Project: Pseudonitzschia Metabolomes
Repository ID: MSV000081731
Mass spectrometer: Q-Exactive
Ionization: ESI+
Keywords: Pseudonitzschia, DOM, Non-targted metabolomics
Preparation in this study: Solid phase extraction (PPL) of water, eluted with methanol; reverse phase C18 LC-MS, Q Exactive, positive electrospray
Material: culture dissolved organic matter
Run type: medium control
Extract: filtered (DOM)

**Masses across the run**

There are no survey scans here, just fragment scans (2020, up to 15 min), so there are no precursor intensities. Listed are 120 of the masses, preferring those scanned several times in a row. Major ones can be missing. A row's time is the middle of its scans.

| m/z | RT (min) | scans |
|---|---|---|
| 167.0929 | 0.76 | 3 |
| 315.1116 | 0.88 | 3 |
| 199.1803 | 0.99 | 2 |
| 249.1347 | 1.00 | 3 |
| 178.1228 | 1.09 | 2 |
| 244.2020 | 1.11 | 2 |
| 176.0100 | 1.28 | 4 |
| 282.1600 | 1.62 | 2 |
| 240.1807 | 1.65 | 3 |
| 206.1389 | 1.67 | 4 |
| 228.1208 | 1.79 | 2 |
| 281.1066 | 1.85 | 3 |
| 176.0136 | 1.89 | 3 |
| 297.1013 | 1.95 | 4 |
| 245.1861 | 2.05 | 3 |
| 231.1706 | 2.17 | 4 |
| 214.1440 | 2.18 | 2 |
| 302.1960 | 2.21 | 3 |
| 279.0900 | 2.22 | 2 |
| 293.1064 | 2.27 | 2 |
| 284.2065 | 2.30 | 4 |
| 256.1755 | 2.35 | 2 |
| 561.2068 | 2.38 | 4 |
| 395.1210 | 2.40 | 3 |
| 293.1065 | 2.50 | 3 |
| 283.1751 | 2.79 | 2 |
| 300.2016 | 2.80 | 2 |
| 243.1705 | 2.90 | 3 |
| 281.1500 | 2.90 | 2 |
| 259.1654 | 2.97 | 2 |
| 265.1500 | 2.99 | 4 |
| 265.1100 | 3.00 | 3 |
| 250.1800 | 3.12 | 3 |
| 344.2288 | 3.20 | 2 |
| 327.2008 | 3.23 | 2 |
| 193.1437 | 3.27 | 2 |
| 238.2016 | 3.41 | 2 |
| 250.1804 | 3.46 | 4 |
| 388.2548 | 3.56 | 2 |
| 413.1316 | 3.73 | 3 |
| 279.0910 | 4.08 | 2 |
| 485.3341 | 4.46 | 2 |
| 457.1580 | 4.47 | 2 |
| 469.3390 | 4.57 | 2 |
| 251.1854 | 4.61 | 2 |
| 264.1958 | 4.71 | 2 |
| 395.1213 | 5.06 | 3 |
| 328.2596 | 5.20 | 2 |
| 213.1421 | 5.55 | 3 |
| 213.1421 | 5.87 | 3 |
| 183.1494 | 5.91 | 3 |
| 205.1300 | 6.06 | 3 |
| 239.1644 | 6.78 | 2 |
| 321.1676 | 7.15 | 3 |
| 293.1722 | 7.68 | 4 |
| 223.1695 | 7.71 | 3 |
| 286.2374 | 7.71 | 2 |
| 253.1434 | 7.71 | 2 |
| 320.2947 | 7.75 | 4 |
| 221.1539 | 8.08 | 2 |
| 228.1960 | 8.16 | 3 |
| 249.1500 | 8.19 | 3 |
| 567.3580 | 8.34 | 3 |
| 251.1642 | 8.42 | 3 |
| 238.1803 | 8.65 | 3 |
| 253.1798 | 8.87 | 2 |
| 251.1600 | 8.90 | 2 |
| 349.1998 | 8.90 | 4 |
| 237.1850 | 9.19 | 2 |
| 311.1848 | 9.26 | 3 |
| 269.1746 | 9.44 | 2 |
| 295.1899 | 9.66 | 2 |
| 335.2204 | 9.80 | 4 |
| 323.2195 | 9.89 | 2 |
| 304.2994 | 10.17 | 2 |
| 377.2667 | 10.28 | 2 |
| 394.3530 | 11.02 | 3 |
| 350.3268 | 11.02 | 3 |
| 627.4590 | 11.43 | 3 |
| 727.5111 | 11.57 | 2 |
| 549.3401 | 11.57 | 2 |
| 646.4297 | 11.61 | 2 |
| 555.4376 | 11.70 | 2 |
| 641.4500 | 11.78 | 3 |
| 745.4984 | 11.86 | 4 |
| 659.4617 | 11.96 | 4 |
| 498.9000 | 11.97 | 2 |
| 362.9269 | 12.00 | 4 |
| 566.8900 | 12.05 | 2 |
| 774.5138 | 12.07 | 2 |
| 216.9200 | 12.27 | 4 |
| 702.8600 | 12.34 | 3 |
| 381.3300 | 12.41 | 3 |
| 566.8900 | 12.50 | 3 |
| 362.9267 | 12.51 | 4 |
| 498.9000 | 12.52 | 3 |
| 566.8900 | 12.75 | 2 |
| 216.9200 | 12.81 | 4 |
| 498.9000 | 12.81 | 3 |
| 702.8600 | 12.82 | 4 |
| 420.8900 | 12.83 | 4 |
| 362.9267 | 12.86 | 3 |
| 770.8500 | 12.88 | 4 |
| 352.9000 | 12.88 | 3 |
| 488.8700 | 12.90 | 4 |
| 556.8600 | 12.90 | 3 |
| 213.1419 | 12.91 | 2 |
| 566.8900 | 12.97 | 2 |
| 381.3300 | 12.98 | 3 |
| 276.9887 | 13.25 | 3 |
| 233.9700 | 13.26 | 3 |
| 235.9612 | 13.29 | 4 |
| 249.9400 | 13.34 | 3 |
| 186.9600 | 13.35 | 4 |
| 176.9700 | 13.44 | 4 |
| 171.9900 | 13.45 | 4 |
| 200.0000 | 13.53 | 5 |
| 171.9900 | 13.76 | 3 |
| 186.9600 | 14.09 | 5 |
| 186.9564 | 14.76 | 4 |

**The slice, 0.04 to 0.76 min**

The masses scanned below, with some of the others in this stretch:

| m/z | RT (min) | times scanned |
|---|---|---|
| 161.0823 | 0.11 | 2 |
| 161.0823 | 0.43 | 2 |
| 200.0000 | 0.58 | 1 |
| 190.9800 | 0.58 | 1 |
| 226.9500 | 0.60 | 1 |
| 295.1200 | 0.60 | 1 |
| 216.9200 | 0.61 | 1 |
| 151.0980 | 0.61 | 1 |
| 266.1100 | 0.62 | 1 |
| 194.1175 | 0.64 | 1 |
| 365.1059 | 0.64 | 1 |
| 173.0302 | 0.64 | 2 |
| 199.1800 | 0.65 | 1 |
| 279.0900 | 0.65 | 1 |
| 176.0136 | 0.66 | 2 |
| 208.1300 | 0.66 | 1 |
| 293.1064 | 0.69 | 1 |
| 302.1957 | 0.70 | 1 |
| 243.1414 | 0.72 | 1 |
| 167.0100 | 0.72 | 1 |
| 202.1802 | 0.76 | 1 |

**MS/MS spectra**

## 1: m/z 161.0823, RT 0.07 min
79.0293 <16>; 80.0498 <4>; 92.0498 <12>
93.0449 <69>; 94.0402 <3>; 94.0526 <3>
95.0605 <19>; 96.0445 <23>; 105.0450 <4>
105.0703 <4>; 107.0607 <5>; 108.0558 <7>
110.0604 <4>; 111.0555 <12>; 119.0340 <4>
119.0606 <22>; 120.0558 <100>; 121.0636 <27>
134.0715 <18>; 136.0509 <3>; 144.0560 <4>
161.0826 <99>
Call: Ion formula C8H9N4+; adduct and structure open.
Peak assignments:
- 79.0293 = C4H3N2+ (loss of C4H6N2)
- 92.0498 = C6H6N+ (loss of C2H3N3)
- 93.0449 = C5H5N2+ (loss of C3H4N2)
- 95.0605 = C5H7N2+ (loss of C3H2N2)
- 107.0607 = C6H7N2+ (loss of C2H2N2)
- 108.0558 = C5H6N3+ (loss of C3H3N)
- 119.0606 = C7H7N2+ (loss of CH2N2)
- 120.0558 = C6H6N3+ (loss of C2H3N)
- 121.0636 = C6H7N3+•
- 134.0715 = C7H8N3+ (loss of HCN)
- 161.0826 = precursor

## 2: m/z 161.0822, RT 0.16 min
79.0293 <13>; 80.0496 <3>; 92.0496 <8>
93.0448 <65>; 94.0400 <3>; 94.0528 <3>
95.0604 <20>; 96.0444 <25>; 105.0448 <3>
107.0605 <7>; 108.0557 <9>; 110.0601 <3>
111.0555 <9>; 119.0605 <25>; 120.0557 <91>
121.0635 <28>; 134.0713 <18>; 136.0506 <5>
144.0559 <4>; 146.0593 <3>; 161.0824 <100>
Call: Ion formula C8H9N4+; adduct and structure open.
Peak assignments:
- 79.0293 = C4H3N2+ (loss of C4H6N2)
- 92.0496 = C6H6N+ (loss of C2H3N3)
- 93.0448 = C5H5N2+ (loss of C3H4N2)
- 95.0604 = C5H7N2+ (loss of C3H2N2)
- 107.0605 = C6H7N2+ (loss of C2H2N2)
- 108.0557 = C5H6N3+ (loss of C3H3N)
- 119.0605 = C7H7N2+ (loss of CH2N2)
- 120.0557 = C6H6N3+ (loss of C2H3N)
- 121.0635 = C6H7N3+•
- 134.0713 = C7H8N3+ (loss of HCN)
- 144.0559 = C8H6N3+ (loss of NH3)
- 161.0824 = precursor

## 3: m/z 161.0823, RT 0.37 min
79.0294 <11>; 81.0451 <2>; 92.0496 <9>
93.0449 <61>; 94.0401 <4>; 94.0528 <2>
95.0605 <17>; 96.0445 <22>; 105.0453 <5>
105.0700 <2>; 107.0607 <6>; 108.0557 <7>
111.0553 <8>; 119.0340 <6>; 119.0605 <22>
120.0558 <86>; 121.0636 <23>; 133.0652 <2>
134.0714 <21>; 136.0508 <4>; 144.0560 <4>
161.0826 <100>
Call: Ion formula C8H9N4+; adduct and structure open.
Peak assignments:
- 79.0294 = C4H3N2+ (loss of C4H6N2)
- 92.0496 = C6H6N+ (loss of C2H3N3)
- 93.0449 = C5H5N2+ (loss of C3H4N2)
- 94.0401 = C4H4N3+ (loss of C4H5N)
- 95.0605 = C5H7N2+ (loss of C3H2N2)
- 105.0453 = C6H5N2+ (loss of C2H4N2)
- 107.0607 = C6H7N2+ (loss of C2H2N2)
- 108.0557 = C5H6N3+ (loss of C3H3N)
- 119.0605 = C7H7N2+ (loss of CH2N2)
- 120.0558 = C6H6N3+ (loss of C2H3N)
- 121.0636 = C6H7N3+•
- 134.0714 = C7H8N3+ (loss of HCN)
- 144.0560 = C8H6N3+ (loss of NH3)
- 161.0826 = precursor

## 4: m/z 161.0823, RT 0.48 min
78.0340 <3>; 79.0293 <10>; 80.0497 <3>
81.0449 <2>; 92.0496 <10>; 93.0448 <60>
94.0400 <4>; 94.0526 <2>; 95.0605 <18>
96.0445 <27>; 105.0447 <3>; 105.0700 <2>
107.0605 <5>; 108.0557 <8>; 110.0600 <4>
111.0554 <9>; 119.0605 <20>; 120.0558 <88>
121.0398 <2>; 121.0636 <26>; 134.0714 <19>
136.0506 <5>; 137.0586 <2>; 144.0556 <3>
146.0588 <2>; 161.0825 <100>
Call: Ion formula C8H9N4+; adduct and structure open.
Peak assignments:
- 79.0293 = C4H3N2+ (loss of C4H6N2)
- 92.0496 = C6H6N+ (loss of C2H3N3)
- 93.0448 = C5H5N2+ (loss of C3H4N2)
- 94.0400 = C4H4N3+ (loss of C4H5N)
- 95.0605 = C5H7N2+ (loss of C3H2N2)
- 107.0605 = C6H7N2+ (loss of C2H2N2)
- 108.0557 = C5H6N3+ (loss of C3H3N)
- 119.0605 = C7H7N2+ (loss of CH2N2)
- 120.0558 = C6H6N3+ (loss of C2H3N)
- 121.0636 = C6H7N3+•
- 134.0714 = C7H8N3+ (loss of HCN)
- 161.0825 = precursor

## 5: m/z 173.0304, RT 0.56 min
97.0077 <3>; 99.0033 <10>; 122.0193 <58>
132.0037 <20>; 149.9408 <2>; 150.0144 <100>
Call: Likely inorganic or metal-containing ion. A better scan would help confirm this.

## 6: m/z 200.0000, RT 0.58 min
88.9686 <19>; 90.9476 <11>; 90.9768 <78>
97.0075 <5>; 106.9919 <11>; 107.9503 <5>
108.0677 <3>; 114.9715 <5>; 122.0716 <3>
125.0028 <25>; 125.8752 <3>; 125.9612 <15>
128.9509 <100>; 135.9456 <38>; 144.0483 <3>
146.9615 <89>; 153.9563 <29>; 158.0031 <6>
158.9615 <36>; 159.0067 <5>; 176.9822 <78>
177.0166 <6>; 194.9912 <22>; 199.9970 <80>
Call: Likely inorganic or metal-containing ion.

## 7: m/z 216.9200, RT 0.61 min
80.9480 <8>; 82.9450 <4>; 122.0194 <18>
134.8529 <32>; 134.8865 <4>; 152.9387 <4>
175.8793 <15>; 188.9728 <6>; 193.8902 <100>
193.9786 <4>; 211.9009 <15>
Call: Likely inorganic or metal-containing ion.

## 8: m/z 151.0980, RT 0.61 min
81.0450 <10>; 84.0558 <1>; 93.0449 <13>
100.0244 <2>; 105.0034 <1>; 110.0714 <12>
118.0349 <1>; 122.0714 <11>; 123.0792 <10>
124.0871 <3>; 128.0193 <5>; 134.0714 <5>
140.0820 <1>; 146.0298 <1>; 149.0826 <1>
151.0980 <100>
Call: Ion formula C7H11N4+; adduct and structure open.
Peak assignments:
- 81.0450 = C4H5N2+ (loss of C3H6N2)
- 84.0558 = C3H6N3+ (loss of C4H5N)
- 93.0449 = C5H5N2+ (loss of C2H6N2)
- 110.0714 = C5H8N3+ (loss of C2H3N)
- 122.0714 = C6H8N3+ (loss of CH3N)
- 123.0792 = C6H9N3+•
- 124.0871 = C6H10N3+ (loss of HCN)
- 134.0714 = C7H8N3+ (loss of NH3)
- 151.0980 = precursor

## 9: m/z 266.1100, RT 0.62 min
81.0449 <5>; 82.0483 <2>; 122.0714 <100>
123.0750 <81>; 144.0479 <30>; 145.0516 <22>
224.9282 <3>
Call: By mass alone: 122.0714 C6H8N3+, 81.0449 C4H5N2+. No confident formula. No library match.

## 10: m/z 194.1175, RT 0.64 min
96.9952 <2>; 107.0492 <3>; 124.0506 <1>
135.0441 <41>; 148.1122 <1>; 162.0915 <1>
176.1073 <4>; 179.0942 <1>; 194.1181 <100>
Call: Ion C11H16NO2+, likely [M+H]+ of C11H15NO2; structure open.
Candidates for C11H15NO2 [M+H]+, with the chance of each:
- 14% 2-phenyl-2-(propylamino)acetic acid, CCCNC(C(=O)O)c1ccccc1
- 7% 2-phenyl-2-(trimethylazaniumyl)acetate, C[N+](C)(C)C(C(=O)[O-])c1ccccc1
- 79% none of these
Peak assignments:
- 107.0492 = C7H7O+ (loss of C4H9NO)
- 135.0441 = C8H7O2+ (loss of C3H9N)
- 176.1073 = C11H14NO+ (loss of H2O)
- 194.1181 = precursor

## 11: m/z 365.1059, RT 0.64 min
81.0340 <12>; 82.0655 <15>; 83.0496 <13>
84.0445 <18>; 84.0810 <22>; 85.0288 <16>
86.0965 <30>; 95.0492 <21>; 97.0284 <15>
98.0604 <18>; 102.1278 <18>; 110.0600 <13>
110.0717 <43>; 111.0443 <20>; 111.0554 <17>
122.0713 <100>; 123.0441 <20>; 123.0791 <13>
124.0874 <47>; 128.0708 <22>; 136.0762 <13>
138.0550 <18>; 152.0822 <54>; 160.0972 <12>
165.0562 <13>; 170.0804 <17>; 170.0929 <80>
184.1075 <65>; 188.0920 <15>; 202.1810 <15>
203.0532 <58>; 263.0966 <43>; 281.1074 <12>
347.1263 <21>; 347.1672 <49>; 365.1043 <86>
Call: Precursor loses C6H10O5 to 203.0532. By mass alone: 170.0929 C7H12N3O2+, 160.0972 C7H14NO3+, 152.0822 C7H10N3O+, 138.0550 C7H8NO2+, 136.0762 C8H10NO+, 128.0708 C6H10NO2+, 124.0874 C6H10N3+, 123.0441 C7H7O2+, 122.0713 C6H8N3+, 111.0554 C5H7N2O+, 111.0443 C6H7O2+, 110.0717 C5H8N3+, 110.0600 C6H8NO+, 102.1278 C6H16N+, 98.0604 C5H8NO+, 97.0284 C5H5O2+, 95.0492 C6H7O+, 86.0965 C5H12N+, 85.0288 C4H5O2+, 84.0810 C5H10N+, 84.0445 C4H6NO+, 83.0496 C5H7O+, 82.0655 C5H8N+, 81.0340 C5H5O+. Possible markers: 110.0717 (histidine immonium), 86.0965 (leucine or isoleucine immonium), 84.0810 (lysine or pipecolate immonium). No confident formula. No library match.

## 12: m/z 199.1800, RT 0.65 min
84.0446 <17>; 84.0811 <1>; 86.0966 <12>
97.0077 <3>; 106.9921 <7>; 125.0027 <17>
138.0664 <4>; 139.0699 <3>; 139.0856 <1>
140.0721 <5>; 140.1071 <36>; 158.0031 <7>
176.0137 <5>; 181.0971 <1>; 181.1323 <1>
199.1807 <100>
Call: Tentative composition C11H23N2O+. The call may need more than this one scan.
Peak assignments:
- 84.0446 = C4H6NO+
- 86.0966 = C5H12N+
- 140.1071 = C8H14NO+ (loss of C3H9N)
- 199.1807 = precursor

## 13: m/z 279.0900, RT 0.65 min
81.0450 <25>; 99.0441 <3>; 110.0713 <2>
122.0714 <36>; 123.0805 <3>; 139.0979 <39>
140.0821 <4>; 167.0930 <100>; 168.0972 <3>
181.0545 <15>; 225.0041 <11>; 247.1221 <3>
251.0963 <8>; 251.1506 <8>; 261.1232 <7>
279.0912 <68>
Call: By mass alone: 167.0930 C7H11N4O+, 139.0979 C6H11N4+, 122.0714 C6H8N3+, 81.0450 C4H5N2+. No confident formula. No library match.

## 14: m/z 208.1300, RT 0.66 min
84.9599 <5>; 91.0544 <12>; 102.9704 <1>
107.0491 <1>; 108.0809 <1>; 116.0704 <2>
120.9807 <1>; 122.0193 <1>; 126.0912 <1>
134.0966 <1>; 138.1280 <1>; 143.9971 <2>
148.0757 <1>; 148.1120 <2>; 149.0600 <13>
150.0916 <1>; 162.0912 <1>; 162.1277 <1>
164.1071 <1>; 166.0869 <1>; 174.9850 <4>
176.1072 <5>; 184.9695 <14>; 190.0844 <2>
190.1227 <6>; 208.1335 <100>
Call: By mass alone: 164.1071 C10H14NO+, 162.0912 C10H12NO+, 138.1280 C9H16N+, 116.0704 C5H10NO2+. No confident formula. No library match.

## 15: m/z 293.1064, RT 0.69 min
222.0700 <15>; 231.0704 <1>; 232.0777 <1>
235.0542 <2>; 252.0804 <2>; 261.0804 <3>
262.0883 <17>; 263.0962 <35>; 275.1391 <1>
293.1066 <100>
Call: Precursor loses CH2O to 263.0962. Ranked ion formulas (unconfirmed): C13H17N4O2S+, score 0.65. The first would be C13H16N4O2S as [M+H]+. Assuming C13H17N4O2S+: assigned product ions: 263.0962 C12H15N4OS+, 261.0804 C12H13N4OS+, 252.0804 C11H14N3O2S+, 235.0542 C11H11N2O2S+, 222.0700 C10H12N3OS+. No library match.

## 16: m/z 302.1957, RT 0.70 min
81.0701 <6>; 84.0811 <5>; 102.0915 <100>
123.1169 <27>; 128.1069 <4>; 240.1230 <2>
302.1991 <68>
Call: Ranked ion formulas (unconfirmed): C15H28NO5+, score 0.53. The first would be C15H27NO5 as [M+H]+. Assuming C15H28NO5+: fragments: 123.1169 C9H15+, 102.0915 C5H12NO+, 84.0811 C5H10N+, 81.0701 C6H9+. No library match.

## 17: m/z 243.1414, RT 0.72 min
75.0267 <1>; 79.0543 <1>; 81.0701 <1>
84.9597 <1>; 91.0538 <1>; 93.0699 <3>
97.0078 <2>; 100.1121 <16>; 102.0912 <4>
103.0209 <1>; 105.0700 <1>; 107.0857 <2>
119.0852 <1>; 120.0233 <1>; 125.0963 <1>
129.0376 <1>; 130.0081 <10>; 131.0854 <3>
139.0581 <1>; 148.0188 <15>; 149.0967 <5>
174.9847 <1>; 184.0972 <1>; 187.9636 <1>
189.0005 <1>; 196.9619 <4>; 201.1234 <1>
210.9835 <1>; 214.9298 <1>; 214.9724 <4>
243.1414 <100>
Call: By mass alone: 125.0963 C8H13O+, 107.0857 C8H11+, 102.0912 C5H12NO+, 93.0699 C7H9+, 81.0701 C6H9+, 79.0543 C6H7+. No confident formula. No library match.

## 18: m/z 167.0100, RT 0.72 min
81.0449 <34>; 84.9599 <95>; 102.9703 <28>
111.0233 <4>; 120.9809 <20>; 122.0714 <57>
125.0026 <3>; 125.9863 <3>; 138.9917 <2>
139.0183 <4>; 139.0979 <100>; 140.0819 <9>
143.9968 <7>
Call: Probably not a sample metabolite as such: calcium adduct ion, CaC3H8N2O2Na+. A better scan would help confirm this.

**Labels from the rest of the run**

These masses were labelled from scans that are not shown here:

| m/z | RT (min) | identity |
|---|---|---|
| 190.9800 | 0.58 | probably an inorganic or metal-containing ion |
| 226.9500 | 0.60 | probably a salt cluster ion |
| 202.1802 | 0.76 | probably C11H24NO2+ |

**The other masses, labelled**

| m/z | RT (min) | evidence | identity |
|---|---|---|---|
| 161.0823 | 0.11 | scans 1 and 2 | C8H9N4+ |
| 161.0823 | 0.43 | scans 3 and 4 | C8H9N4+ |
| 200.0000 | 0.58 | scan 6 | probably an inorganic or metal-containing ion |
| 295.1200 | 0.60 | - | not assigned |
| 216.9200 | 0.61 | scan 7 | probably an inorganic or metal-containing ion |
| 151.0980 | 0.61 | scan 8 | C7H11N4+ |
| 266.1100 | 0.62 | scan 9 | not assigned |
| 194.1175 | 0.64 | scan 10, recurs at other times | probably C11H15NO2 [M+H]+ (perhaps background, or a peak's tail) |
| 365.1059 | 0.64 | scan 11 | not assigned |
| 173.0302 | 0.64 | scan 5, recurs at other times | probably an inorganic or metal-containing ion (perhaps background, or a peak's tail) |
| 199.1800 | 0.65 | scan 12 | tentatively C11H23N2O+ |
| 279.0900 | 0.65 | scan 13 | not assigned |
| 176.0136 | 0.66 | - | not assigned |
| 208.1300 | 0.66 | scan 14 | not assigned |
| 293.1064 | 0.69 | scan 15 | not assigned |
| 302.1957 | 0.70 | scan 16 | not assigned |
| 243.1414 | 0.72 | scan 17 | not assigned |
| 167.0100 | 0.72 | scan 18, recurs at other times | probably a calcium adduct ion (perhaps background, or a peak's tail) |